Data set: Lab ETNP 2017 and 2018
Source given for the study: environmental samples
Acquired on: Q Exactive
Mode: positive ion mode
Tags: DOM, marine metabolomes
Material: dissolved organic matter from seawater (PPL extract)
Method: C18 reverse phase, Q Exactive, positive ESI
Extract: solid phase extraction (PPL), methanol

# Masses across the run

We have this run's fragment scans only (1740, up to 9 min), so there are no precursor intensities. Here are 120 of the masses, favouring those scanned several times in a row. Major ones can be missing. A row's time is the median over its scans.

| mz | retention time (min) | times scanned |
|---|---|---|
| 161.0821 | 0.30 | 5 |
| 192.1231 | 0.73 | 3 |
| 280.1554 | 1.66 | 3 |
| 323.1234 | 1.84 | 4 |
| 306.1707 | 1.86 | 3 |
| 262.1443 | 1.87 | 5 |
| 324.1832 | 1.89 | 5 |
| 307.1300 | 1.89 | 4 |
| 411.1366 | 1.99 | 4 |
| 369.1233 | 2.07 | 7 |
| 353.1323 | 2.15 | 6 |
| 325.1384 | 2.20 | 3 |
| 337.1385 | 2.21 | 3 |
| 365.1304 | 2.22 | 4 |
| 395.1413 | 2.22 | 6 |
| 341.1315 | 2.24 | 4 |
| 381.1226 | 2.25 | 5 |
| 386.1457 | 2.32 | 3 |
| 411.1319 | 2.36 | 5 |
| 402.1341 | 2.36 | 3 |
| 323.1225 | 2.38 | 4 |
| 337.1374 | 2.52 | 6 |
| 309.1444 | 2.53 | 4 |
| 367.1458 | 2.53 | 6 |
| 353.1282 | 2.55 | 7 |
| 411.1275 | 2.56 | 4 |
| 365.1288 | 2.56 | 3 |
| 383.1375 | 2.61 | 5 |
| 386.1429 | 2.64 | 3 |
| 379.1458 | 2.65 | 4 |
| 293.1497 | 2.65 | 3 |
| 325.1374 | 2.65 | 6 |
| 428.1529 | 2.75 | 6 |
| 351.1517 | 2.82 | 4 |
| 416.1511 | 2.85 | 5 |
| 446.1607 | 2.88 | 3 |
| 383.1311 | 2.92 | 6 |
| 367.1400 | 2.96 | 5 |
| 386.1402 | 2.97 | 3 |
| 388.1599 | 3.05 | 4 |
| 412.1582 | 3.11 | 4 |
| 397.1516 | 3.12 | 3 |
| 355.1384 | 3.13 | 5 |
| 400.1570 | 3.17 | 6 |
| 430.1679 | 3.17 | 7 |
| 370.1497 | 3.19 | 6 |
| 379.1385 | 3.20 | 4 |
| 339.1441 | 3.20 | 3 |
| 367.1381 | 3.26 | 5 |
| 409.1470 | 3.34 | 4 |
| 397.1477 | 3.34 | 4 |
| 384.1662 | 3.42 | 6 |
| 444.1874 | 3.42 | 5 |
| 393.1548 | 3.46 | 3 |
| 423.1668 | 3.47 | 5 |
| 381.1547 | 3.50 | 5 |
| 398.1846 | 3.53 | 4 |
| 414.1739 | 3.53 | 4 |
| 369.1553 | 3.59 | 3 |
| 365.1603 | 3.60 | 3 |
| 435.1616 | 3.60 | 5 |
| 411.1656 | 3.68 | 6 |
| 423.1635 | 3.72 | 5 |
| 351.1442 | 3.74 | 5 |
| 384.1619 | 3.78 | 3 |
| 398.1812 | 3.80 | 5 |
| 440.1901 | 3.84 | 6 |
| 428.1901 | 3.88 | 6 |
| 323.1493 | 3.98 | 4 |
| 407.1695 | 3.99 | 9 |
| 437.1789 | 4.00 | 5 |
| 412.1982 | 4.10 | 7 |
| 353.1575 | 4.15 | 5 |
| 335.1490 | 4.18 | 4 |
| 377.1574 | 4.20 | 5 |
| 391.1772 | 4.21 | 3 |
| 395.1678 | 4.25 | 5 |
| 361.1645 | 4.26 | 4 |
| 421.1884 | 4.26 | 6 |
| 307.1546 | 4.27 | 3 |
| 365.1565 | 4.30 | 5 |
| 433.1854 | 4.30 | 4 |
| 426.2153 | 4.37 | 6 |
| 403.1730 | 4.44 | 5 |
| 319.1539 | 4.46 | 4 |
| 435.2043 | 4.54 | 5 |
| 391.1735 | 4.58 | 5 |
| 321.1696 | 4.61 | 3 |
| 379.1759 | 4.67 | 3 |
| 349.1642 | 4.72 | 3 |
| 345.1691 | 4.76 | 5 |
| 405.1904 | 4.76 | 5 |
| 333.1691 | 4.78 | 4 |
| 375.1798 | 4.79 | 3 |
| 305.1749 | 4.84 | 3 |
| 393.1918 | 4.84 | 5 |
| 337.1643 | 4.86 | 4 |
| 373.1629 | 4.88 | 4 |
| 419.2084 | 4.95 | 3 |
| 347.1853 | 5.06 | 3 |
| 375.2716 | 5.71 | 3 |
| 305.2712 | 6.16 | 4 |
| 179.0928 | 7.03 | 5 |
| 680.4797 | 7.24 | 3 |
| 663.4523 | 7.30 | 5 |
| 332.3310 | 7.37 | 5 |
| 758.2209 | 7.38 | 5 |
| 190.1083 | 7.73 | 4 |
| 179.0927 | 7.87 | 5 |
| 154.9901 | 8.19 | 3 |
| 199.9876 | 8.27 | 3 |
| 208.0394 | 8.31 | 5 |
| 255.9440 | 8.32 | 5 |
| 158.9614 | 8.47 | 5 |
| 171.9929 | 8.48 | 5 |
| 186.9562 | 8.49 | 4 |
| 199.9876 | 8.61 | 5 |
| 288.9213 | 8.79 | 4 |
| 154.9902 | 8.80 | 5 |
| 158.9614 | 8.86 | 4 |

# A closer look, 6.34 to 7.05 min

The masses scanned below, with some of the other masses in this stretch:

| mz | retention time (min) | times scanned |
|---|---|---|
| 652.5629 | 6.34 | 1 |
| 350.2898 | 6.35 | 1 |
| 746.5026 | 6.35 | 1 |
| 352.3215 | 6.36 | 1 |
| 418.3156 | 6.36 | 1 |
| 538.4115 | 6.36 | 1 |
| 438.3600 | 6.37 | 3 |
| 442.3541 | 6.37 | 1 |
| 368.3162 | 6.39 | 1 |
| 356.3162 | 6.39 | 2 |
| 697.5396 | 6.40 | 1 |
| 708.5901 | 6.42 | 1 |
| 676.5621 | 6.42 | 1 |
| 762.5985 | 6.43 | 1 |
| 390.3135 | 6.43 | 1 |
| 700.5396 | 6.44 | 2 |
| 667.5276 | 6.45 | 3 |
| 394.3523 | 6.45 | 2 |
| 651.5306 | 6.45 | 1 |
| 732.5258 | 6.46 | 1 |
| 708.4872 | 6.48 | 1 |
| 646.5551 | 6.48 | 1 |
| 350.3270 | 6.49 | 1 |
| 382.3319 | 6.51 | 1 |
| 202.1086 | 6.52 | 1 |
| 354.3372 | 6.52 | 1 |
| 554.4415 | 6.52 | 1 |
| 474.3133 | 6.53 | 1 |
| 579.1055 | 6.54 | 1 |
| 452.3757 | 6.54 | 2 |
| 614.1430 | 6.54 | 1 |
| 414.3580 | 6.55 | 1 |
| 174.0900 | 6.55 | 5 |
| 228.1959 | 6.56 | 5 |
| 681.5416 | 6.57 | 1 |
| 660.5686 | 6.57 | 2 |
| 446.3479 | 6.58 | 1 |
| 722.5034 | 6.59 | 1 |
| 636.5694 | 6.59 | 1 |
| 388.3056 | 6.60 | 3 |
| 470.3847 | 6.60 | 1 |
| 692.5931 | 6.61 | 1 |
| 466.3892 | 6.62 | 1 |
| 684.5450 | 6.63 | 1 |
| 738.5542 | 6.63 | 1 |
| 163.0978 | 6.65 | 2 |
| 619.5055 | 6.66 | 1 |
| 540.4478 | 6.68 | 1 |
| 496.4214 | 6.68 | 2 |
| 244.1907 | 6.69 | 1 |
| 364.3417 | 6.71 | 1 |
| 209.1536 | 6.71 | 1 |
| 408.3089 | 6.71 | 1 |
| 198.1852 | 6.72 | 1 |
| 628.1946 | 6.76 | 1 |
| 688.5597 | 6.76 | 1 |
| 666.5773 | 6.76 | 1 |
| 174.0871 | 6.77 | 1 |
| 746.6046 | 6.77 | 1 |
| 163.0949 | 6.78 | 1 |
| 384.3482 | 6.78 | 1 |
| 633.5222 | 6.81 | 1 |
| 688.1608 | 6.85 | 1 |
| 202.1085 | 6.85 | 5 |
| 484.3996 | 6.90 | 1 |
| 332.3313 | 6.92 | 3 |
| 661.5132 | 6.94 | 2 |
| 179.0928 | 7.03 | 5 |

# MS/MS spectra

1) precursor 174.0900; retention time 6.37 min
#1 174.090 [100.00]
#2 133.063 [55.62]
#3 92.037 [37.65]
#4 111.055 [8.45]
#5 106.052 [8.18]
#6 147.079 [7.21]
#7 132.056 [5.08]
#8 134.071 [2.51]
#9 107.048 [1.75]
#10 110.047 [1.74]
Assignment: Mass differences fit HCN to 147.079. Small ions: 132.056 C7H6N3+.

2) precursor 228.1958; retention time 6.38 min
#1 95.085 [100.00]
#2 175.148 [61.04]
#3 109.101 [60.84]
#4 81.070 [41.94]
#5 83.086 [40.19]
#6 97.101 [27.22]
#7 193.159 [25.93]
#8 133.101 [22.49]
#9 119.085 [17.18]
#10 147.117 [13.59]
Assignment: Ion formula C13H26NO2+; adduct and structure open. Class: Fatty Acyls.
Assigned peaks: m/z 193.159 C13H21O+ | m/z 175.148 C13H19+ | m/z 147.117 C11H15+ | m/z 133.101 C10H13+ | m/z 119.085 C9H11+ | m/z 109.101 C8H13+ | m/z 97.101 C7H13+ | m/z 95.085 C7H11+ | m/z 83.086 C6H11+ | m/z 81.070 C6H9+

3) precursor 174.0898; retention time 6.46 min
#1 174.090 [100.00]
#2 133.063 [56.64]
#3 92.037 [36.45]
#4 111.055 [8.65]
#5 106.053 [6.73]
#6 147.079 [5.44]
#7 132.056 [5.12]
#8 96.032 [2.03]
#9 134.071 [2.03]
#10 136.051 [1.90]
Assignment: Small ions: 132.056 C7H6N3+.

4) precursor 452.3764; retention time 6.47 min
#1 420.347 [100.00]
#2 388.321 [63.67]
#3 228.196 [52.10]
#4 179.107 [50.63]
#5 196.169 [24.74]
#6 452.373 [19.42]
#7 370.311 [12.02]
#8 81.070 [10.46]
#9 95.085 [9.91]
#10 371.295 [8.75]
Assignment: Small ions: 95.085 C7H11+, 81.070 C6H9+.

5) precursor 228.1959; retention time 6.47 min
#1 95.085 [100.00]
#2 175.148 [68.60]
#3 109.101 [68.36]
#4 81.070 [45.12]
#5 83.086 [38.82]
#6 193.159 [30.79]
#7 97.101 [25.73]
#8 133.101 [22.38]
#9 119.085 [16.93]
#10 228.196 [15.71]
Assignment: Ion formula C13H26NO2+; adduct and structure open.
Assigned peaks: m/z 228.196 precursor | m/z 193.159 C13H21O+ | m/z 175.148 C13H19+ | m/z 133.101 C10H13+ | m/z 119.085 C9H11+ | m/z 109.101 C8H13+ | m/z 97.101 C7H13+ | m/z 95.085 C7H11+ | m/z 83.086 C6H11+ | m/z 81.070 C6H9+

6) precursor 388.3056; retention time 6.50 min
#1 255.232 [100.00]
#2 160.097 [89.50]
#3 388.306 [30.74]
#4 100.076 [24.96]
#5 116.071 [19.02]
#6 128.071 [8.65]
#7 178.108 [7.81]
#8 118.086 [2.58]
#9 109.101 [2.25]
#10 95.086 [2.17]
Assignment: Ion formula probably C21H42NO5+.
Assigned peaks: m/z 388.306 precursor | m/z 255.232 C16H31O2+ | m/z 178.108 C7H16NO4+ | m/z 160.097 C7H14NO3+ | m/z 128.071 C6H10NO2+ | m/z 116.071 C5H10NO2+ | m/z 100.076 C5H10NO+

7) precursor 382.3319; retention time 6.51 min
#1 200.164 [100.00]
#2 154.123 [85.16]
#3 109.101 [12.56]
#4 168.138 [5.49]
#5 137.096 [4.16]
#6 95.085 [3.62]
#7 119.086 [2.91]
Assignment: Likely formula C23H43NO3 ([M+H]+, ion C23H44NO3+).
Assigned peaks: m/z 200.164 C11H22NO2+ | m/z 168.138 C10H18NO+ | m/z 154.123 C9H16NO+ | m/z 137.096 C9H13O+ | m/z 109.101 C8H13+

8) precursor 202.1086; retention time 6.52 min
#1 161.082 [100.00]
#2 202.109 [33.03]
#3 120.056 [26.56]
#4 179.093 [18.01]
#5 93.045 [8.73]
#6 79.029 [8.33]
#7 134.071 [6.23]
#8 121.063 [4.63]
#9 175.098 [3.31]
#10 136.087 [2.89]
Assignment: Ion formula C10H12N5+; adduct and structure open.
Assigned peaks: m/z 202.109 precursor | m/z 161.082 C8H9N4+ | m/z 134.071 C7H8N3+ | m/z 120.056 C6H6N3+ | m/z 93.045 C5H5N2+ | m/z 79.029 C4H3N2+

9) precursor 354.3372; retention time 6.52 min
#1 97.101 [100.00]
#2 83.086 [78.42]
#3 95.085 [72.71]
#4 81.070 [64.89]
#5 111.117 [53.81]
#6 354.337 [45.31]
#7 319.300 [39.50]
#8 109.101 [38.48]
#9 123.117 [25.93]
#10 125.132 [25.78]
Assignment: Ion formula C22H44NO2+; adduct and structure open.
Assigned peaks: m/z 354.337 precursor | m/z 319.300 C22H39O+ | m/z 125.132 C9H17+ | m/z 123.117 C9H15+ | m/z 111.117 C8H15+ | m/z 109.101 C8H13+ | m/z 97.101 C7H13+ | m/z 95.085 C7H11+ | m/z 83.086 C6H11+ | m/z 81.070 C6H9+

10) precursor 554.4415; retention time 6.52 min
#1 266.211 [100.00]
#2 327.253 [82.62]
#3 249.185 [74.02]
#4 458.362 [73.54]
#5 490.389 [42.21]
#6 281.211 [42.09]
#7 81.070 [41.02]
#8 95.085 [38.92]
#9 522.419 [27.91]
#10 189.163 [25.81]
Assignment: Ion formula probably C32H60NO6+.
Assigned peaks: m/z 490.389 C30H52NO4+ | m/z 458.362 C29H48NO3+ | m/z 327.253 C19H35O4+ | m/z 281.211 C17H29O3+ | m/z 266.211 C16H28NO2+ | m/z 249.185 C16H25O2+ | m/z 189.163 C14H21+ | m/z 95.085 C7H11+ | m/z 81.070 C6H9+

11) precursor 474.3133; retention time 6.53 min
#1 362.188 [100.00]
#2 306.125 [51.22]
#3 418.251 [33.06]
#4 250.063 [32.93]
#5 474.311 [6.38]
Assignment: Ion formula probably C28H45NO3P+. Class: Benzene and substituted derivatives.
Assigned peaks: m/z 474.311 precursor | m/z 418.251 C24H37NO3P+ | m/z 362.188 C20H29NO3P+ | m/z 306.125 C16H21NO3P+ | m/z 250.063 C12H13NO3P+
Structure candidates for C28H44NO3P [M+H]+, most likely first: CC(C)(C)c1ccc(OP(N)(=O)Oc2ccc(C(C)(C)C)cc2C(C)(C)C)c(C(C)(C)C)c1 (in silico) 18% | not listed 82%

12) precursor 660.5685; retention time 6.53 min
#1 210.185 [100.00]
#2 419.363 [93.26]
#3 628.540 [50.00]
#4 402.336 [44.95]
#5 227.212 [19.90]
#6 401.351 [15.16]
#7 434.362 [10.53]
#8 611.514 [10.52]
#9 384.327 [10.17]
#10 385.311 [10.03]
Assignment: Candidate ion formulas, none certain: C40H74N3O4+ 0.51. If C40H74N3O4+: assigned product ions: 628.540 C39H70N3O3+, 611.514 C39H67N2O3+, 434.362 C27H48NO3+, 419.363 C26H47N2O2+, 402.336 C26H44NO2+, 401.351 C26H45N2O+, 385.311 C26H41O2+, 384.327 C26H42NO+, 227.212 C13H27N2O+, 210.185 C13H24NO+.

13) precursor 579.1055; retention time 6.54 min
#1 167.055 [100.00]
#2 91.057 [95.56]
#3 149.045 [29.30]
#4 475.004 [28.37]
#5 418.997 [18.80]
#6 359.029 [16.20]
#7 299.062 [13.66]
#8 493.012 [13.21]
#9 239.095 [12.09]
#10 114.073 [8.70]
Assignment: Reads as siloxane background ion.

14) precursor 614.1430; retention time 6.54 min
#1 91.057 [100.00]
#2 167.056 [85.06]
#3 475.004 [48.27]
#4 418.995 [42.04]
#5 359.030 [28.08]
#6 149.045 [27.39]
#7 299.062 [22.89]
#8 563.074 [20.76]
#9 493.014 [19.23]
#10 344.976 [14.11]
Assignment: Reads as siloxane background ion.

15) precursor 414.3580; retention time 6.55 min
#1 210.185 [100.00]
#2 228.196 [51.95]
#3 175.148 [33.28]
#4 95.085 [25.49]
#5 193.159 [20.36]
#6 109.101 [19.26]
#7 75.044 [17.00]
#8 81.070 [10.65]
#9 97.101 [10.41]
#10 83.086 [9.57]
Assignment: Ion formula probably C24H48NO4+.
Assigned peaks: m/z 228.196 C13H26NO2+ | m/z 210.185 C13H24NO+ | m/z 193.159 C13H21O+ | m/z 175.148 C13H19+ | m/z 109.101 C8H13+ | m/z 97.101 C7H13+ | m/z 95.085 C7H11+ | m/z 83.086 C6H11+ | m/z 81.070 C6H9+ | m/z 75.044 C3H7O2+

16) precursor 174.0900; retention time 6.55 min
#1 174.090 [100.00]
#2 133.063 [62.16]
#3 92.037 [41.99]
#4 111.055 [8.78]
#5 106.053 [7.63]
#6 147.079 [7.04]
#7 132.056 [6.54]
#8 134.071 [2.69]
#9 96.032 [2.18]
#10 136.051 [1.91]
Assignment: Mass differences fit HCN to 147.079. Small ions: 132.056 C7H6N3+.

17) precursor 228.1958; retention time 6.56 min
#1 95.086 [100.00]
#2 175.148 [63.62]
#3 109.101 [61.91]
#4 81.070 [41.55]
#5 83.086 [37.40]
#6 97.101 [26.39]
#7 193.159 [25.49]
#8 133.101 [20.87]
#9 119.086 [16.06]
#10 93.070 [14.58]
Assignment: Ion formula C13H26NO2+; adduct and structure open. Class: Fatty Acyls.
Assigned peaks: m/z 193.159 C13H21O+ | m/z 175.148 C13H19+ | m/z 133.101 C10H13+ | m/z 119.086 C9H11+ | m/z 109.101 C8H13+ | m/z 97.101 C7H13+ | m/z 95.086 C7H11+ | m/z 93.070 C7H9+ | m/z 83.086 C6H11+ | m/z 81.070 C6H9+

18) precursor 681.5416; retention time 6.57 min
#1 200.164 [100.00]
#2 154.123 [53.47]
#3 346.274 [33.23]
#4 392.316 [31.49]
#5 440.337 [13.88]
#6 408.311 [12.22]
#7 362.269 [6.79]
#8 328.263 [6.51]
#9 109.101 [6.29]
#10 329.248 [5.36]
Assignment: Small ions: 154.123 C9H16NO+, 109.101 C8H13+. Candidate ion formulas, none certain: C39H73N2O7+ 0.43.

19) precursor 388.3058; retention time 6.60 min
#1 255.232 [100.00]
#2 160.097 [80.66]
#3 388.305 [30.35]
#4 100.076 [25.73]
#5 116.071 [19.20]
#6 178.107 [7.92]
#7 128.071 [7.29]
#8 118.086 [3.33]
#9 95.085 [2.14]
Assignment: Ion formula probably C21H42NO5+.
Assigned peaks: m/z 388.305 precursor | m/z 255.232 C16H31O2+ | m/z 178.107 C7H16NO4+ | m/z 160.097 C7H14NO3+ | m/z 128.071 C6H10NO2+ | m/z 116.071 C5H10NO2+ | m/z 100.076 C5H10NO+

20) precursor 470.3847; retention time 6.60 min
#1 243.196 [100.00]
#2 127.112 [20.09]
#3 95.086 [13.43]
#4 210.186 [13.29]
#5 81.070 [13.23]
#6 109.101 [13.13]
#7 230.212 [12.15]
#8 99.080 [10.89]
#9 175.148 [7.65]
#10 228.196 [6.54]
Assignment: Ion formula probably C27H52NO5+.
Assigned peaks: m/z 243.196 C14H27O3+ | m/z 230.212 C13H28NO2+ | m/z 228.196 C13H26NO2+ | m/z 210.186 C13H24NO+ | m/z 175.148 C13H19+ | m/z 127.112 C8H15O+ | m/z 109.101 C8H13+ | m/z 99.080 C6H11O+ | m/z 95.086 C7H11+ | m/z 81.070 C6H9+

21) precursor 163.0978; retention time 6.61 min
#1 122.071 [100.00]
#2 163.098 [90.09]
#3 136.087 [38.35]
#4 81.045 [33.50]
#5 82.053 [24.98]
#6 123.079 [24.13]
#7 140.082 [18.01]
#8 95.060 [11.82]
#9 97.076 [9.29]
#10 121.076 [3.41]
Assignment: Ion formula C8H11N4+; adduct and structure open.
Assigned peaks: m/z 163.098 precursor | m/z 136.087 C7H10N3+ | m/z 123.079 C6H9N3+• | m/z 122.071 C6H8N3+ | m/z 97.076 C5H9N2+ | m/z 95.060 C5H7N2+ | m/z 81.045 C4H5N2+

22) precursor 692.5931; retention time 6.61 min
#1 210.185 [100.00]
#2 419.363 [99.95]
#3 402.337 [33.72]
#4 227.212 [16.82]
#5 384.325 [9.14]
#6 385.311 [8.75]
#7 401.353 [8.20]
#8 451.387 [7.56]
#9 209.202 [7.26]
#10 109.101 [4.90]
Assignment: Candidate ion formulas, none certain: C41H78N3O5+ 0.25.

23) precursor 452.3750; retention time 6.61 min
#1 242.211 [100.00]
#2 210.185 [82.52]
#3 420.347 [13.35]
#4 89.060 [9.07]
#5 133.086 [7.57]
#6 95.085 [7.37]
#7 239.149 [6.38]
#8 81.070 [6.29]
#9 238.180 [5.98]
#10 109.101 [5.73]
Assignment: Ion formula probably C27H50NO4+.
Assigned peaks: m/z 420.347 C26H46NO3+ | m/z 242.211 C14H28NO2+ | m/z 238.180 C14H24NO2+ | m/z 210.185 C13H24NO+ | m/z 109.101 C8H13+ | m/z 95.085 C7H11+ | m/z 81.070 C6H9+

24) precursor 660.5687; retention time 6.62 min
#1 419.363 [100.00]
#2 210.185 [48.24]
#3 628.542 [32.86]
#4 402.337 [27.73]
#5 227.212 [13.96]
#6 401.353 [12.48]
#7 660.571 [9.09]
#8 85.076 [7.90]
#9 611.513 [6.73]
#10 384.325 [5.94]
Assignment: Mass differences fit CH4O to 628.542. Small ions: 85.076 C4H9N2+. Candidate ion formulas, none certain: C40H74N3O4+ 0.49.

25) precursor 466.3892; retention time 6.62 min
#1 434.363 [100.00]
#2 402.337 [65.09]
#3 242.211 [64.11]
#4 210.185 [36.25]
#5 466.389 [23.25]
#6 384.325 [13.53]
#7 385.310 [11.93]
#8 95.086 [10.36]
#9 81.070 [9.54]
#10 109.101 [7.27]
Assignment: Ion formula C28H52NO4+; adduct and structure open.
Assigned peaks: m/z 466.389 precursor | m/z 434.363 C27H48NO3+ | m/z 402.337 C26H44NO2+ | m/z 385.310 C26H41O2+ | m/z 384.325 C26H42NO+ | m/z 242.211 C14H28NO2+ | m/z 210.185 C13H24NO+ | m/z 109.101 C8H13+ | m/z 95.086 C7H11+ | m/z 81.070 C6H9+

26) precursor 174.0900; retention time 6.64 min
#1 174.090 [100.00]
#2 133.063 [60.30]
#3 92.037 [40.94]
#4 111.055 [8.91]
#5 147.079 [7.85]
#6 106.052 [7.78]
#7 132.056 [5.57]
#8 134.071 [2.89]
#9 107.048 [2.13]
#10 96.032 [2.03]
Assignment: Mass differences fit HCN to 147.079. Small ions: 132.056 C7H6N3+.

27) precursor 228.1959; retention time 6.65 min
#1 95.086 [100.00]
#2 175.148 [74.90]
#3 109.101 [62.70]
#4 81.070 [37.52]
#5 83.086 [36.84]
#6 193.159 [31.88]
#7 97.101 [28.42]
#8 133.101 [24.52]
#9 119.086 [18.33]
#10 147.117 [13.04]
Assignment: Ion formula C13H26NO2+; adduct and structure open. Class: Fatty Acyls.
Assigned peaks: m/z 193.159 C13H21O+ | m/z 175.148 C13H19+ | m/z 147.117 C11H15+ | m/z 133.101 C10H13+ | m/z 119.086 C9H11+ | m/z 109.101 C8H13+ | m/z 97.101 C7H13+ | m/z 95.086 C7H11+ | m/z 83.086 C6H11+ | m/z 81.070 C6H9+

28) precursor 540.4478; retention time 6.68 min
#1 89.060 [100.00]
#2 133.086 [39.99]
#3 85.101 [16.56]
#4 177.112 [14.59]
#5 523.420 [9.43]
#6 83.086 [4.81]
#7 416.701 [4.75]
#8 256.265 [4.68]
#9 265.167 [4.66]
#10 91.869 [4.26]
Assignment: Likely formula C28H58O8 ([M+NH4]+, ion C28H62NO8+). Class: Organooxygen compounds.
Assigned peaks: m/z 523.420 C28H59O8+ | m/z 85.101 C6H13+ | m/z 83.086 C6H11+
Structure candidates for C28H58O8 [M+NH4]+, most likely first: CCCCCCCCCCCCCCOCCOCCOCCOCCOCCOCCOCCO 52% | not listed 48%

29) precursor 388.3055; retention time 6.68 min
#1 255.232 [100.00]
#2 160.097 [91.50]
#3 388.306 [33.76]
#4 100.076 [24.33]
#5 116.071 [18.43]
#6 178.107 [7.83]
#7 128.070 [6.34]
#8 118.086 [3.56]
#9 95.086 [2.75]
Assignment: Ion formula probably C21H42NO5+.
Assigned peaks: m/z 388.306 precursor | m/z 255.232 C16H31O2+ | m/z 178.107 C7H16NO4+ | m/z 160.097 C7H14NO3+ | m/z 128.070 C6H10NO2+ | m/z 116.071 C5H10NO2+ | m/z 100.076 C5H10NO+

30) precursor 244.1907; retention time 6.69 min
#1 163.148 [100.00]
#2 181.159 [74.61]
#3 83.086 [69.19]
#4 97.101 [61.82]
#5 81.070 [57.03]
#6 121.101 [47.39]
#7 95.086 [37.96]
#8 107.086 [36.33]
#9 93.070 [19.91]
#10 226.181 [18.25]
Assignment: Ion formula C13H26NO3+; adduct and structure open.
Assigned peaks: m/z 226.181 C13H24NO2+ | m/z 181.159 C12H21O+ | m/z 163.148 C12H19+ | m/z 121.101 C9H13+ | m/z 107.086 C8H11+ | m/z 97.101 C7H13+ | m/z 95.086 C7H11+ | m/z 93.070 C7H9+ | m/z 83.086 C6H11+ | m/z 81.070 C6H9+

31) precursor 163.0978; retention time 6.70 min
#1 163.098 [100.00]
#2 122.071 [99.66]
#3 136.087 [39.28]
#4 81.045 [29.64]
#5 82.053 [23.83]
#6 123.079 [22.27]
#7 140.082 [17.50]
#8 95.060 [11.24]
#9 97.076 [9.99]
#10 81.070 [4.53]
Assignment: Ion formula C8H11N4+; adduct and structure open.
Assigned peaks: m/z 163.098 precursor | m/z 136.087 C7H10N3+ | m/z 123.079 C6H9N3+• | m/z 122.071 C6H8N3+ | m/z 97.076 C5H9N2+ | m/z 95.060 C5H7N2+ | m/z 81.070 C6H9+ | m/z 81.045 C4H5N2+

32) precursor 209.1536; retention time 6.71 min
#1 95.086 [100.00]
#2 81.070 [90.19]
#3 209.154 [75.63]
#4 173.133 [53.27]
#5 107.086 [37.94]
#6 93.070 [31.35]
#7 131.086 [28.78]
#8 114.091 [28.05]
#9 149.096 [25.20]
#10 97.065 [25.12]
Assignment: Ion formula C13H21O2+; adduct and structure open.
Assigned peaks: m/z 209.154 precursor | m/z 173.133 C13H17+ | m/z 149.096 C10H13O+ | m/z 131.086 C10H11+ | m/z 107.086 C8H11+ | m/z 97.065 C6H9O+ | m/z 95.086 C7H11+ | m/z 93.070 C7H9+ | m/z 81.070 C6H9+

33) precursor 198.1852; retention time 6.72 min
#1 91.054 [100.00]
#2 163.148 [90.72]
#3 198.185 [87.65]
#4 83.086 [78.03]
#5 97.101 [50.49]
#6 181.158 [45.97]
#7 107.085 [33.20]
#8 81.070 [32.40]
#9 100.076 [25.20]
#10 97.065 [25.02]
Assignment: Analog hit: 3-hydroxylauric acid | CCCCCCCCCC(O)CC(=O)O | [M+H-H2O]+ | delta -0.9840 | +HN -O. That gives C12H24NO+. Likely change: O replaced by NH (such as acid to amide). The scaffold is a hypothesis.
Assigned peaks: m/z 198.185 precursor | m/z 181.158 C12H21O+ | m/z 163.148 C12H19+ | m/z 107.085 C8H11+ | m/z 100.076 C5H10NO+ | m/z 97.101 C7H13+ | m/z 97.065 C6H9O+ | m/z 83.086 C6H11+ | m/z 81.070 C6H9+

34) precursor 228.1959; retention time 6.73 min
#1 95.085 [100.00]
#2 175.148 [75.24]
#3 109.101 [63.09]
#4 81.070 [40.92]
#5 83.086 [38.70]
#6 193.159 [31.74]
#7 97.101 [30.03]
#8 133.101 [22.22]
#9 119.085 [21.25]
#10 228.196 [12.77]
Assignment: Ion formula C13H26NO2+; adduct and structure open. Class: Fatty Acyls.
Assigned peaks: m/z 228.196 precursor | m/z 193.159 C13H21O+ | m/z 175.148 C13H19+ | m/z 133.101 C10H13+ | m/z 119.085 C9H11+ | m/z 109.101 C8H13+ | m/z 97.101 C7H13+ | m/z 95.085 C7H11+ | m/z 83.086 C6H11+ | m/z 81.070 C6H9+

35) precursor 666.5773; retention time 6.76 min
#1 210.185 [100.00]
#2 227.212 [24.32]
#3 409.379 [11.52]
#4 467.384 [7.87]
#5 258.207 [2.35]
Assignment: Candidate ion formulas, none certain: C39H76N3O5+ 0.81. If C39H76N3O5+: assigned ions: 467.384 C27H51N2O4+, 409.379 C25H49N2O2+, 227.212 C13H27N2O+, 210.185 C13H24NO+.

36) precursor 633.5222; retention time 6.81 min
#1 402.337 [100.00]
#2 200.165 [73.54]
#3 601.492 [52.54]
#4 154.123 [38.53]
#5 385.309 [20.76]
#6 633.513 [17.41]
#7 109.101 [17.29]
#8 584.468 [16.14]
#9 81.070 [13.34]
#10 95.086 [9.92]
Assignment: Small ions: 154.123 C9H16NO+, 109.101 C8H13+, 95.086 C7H11+, 81.070 C6H9+.

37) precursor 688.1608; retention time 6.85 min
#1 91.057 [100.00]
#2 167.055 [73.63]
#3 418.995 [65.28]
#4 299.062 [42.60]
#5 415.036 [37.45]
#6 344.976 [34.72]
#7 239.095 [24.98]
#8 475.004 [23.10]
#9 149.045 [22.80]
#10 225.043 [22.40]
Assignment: Reads as siloxane background ion.

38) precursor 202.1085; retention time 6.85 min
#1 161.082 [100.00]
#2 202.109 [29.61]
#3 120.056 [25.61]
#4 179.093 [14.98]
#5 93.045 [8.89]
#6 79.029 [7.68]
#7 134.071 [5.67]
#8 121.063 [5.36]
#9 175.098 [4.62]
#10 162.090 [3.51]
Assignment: Ion formula C10H12N5+; adduct and structure open.
Assigned peaks: m/z 202.109 precursor | m/z 175.098 C9H11N4+ | m/z 161.082 C8H9N4+ | m/z 134.071 C7H8N3+ | m/z 120.056 C6H6N3+ | m/z 93.045 C5H5N2+ | m/z 79.029 C4H3N2+

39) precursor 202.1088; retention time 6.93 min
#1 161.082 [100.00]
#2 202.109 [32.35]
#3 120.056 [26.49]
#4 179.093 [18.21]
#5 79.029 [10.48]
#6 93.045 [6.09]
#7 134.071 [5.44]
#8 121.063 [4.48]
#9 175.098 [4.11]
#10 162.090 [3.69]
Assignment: Ion formula C10H12N5+; adduct and structure open.
Assigned peaks: m/z 202.109 precursor | m/z 175.098 C9H11N4+ | m/z 161.082 C8H9N4+ | m/z 134.071 C7H8N3+ | m/z 120.056 C6H6N3+ | m/z 93.045 C5H5N2+ | m/z 79.029 C4H3N2+

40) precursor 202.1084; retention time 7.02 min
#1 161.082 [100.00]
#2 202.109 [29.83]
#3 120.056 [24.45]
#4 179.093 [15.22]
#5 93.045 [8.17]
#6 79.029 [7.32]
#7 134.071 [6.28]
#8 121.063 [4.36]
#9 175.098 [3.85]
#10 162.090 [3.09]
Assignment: Ion formula C10H12N5+; adduct and structure open.
Assigned peaks: m/z 202.109 precursor | m/z 161.082 C8H9N4+ | m/z 134.071 C7H8N3+ | m/z 120.056 C6H6N3+ | m/z 93.045 C5H5N2+ | m/z 79.029 C4H3N2+

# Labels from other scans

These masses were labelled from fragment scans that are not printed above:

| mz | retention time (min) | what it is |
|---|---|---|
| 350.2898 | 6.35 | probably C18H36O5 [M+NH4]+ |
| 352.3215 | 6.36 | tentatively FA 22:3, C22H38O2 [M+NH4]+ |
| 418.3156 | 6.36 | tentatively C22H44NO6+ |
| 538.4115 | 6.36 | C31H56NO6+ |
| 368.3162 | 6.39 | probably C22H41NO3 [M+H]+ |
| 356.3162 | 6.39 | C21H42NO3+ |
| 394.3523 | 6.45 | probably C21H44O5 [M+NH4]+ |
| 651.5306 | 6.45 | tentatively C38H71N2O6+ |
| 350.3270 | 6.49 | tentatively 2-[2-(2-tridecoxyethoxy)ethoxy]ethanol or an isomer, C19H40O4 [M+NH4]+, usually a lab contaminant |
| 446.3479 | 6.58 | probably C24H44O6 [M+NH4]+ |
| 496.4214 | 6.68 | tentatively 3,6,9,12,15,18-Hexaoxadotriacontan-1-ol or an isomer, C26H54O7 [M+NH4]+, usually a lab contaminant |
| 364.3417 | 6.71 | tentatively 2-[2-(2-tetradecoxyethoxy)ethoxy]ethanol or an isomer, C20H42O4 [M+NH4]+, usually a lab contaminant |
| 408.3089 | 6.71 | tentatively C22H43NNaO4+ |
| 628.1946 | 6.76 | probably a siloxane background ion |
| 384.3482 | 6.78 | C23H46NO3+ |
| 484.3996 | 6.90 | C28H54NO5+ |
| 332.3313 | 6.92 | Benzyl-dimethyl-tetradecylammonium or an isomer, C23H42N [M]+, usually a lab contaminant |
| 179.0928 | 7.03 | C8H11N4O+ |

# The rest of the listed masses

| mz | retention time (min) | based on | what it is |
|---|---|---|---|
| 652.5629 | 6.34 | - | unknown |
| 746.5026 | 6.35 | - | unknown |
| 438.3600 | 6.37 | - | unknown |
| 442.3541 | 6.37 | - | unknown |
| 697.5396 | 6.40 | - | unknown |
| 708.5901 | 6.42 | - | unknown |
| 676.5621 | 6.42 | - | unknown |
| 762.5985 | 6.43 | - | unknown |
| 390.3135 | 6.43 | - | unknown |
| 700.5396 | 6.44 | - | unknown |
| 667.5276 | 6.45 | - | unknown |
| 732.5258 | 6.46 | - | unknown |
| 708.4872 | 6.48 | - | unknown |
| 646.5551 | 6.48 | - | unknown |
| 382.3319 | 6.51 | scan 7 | probably C23H43NO3 [M+H]+ |
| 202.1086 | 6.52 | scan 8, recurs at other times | C10H12N5+ (perhaps background, or a peak's tail) |
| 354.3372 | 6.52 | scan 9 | C22H44NO2+ |
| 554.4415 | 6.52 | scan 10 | tentatively C32H60NO6+ |
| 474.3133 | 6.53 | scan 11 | tentatively C28H45NO3P+ |
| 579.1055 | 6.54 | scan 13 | probably a siloxane background ion |
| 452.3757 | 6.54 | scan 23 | tentatively C27H50NO4+ |
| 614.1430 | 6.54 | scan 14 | probably a siloxane background ion |
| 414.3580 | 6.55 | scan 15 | tentatively C24H48NO4+ |
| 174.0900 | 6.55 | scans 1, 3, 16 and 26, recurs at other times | unknown (perhaps background, or a peak's tail) |
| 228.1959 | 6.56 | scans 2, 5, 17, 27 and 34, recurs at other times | C13H26NO2+ (perhaps background, or a peak's tail) |
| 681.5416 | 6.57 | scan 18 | unknown |
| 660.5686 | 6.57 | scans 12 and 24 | unknown |
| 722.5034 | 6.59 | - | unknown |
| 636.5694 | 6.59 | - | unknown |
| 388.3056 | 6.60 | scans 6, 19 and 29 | tentatively C21H42NO5+ |
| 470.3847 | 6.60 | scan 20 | tentatively C27H52NO5+ |
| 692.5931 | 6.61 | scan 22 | unknown |
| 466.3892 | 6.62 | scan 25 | C28H52NO4+ |
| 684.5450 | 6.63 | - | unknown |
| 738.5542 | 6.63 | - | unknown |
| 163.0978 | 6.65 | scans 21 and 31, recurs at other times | C8H11N4+ (perhaps background, or a peak's tail) |
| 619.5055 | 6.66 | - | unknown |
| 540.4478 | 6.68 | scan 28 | probably C28H58O8 [M+NH4]+ |
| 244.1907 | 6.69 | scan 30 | C13H26NO3+ |
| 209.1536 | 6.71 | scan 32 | C13H21O2+ |
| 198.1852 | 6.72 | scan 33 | C12H24NO+ |
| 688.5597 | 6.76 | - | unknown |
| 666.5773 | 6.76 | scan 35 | unknown |
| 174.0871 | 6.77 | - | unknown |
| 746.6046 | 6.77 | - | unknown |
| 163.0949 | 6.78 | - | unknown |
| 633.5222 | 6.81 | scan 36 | unknown |
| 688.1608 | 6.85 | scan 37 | probably a siloxane background ion |
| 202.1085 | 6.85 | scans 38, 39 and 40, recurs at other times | C10H12N5+ (perhaps background, or a peak's tail) |
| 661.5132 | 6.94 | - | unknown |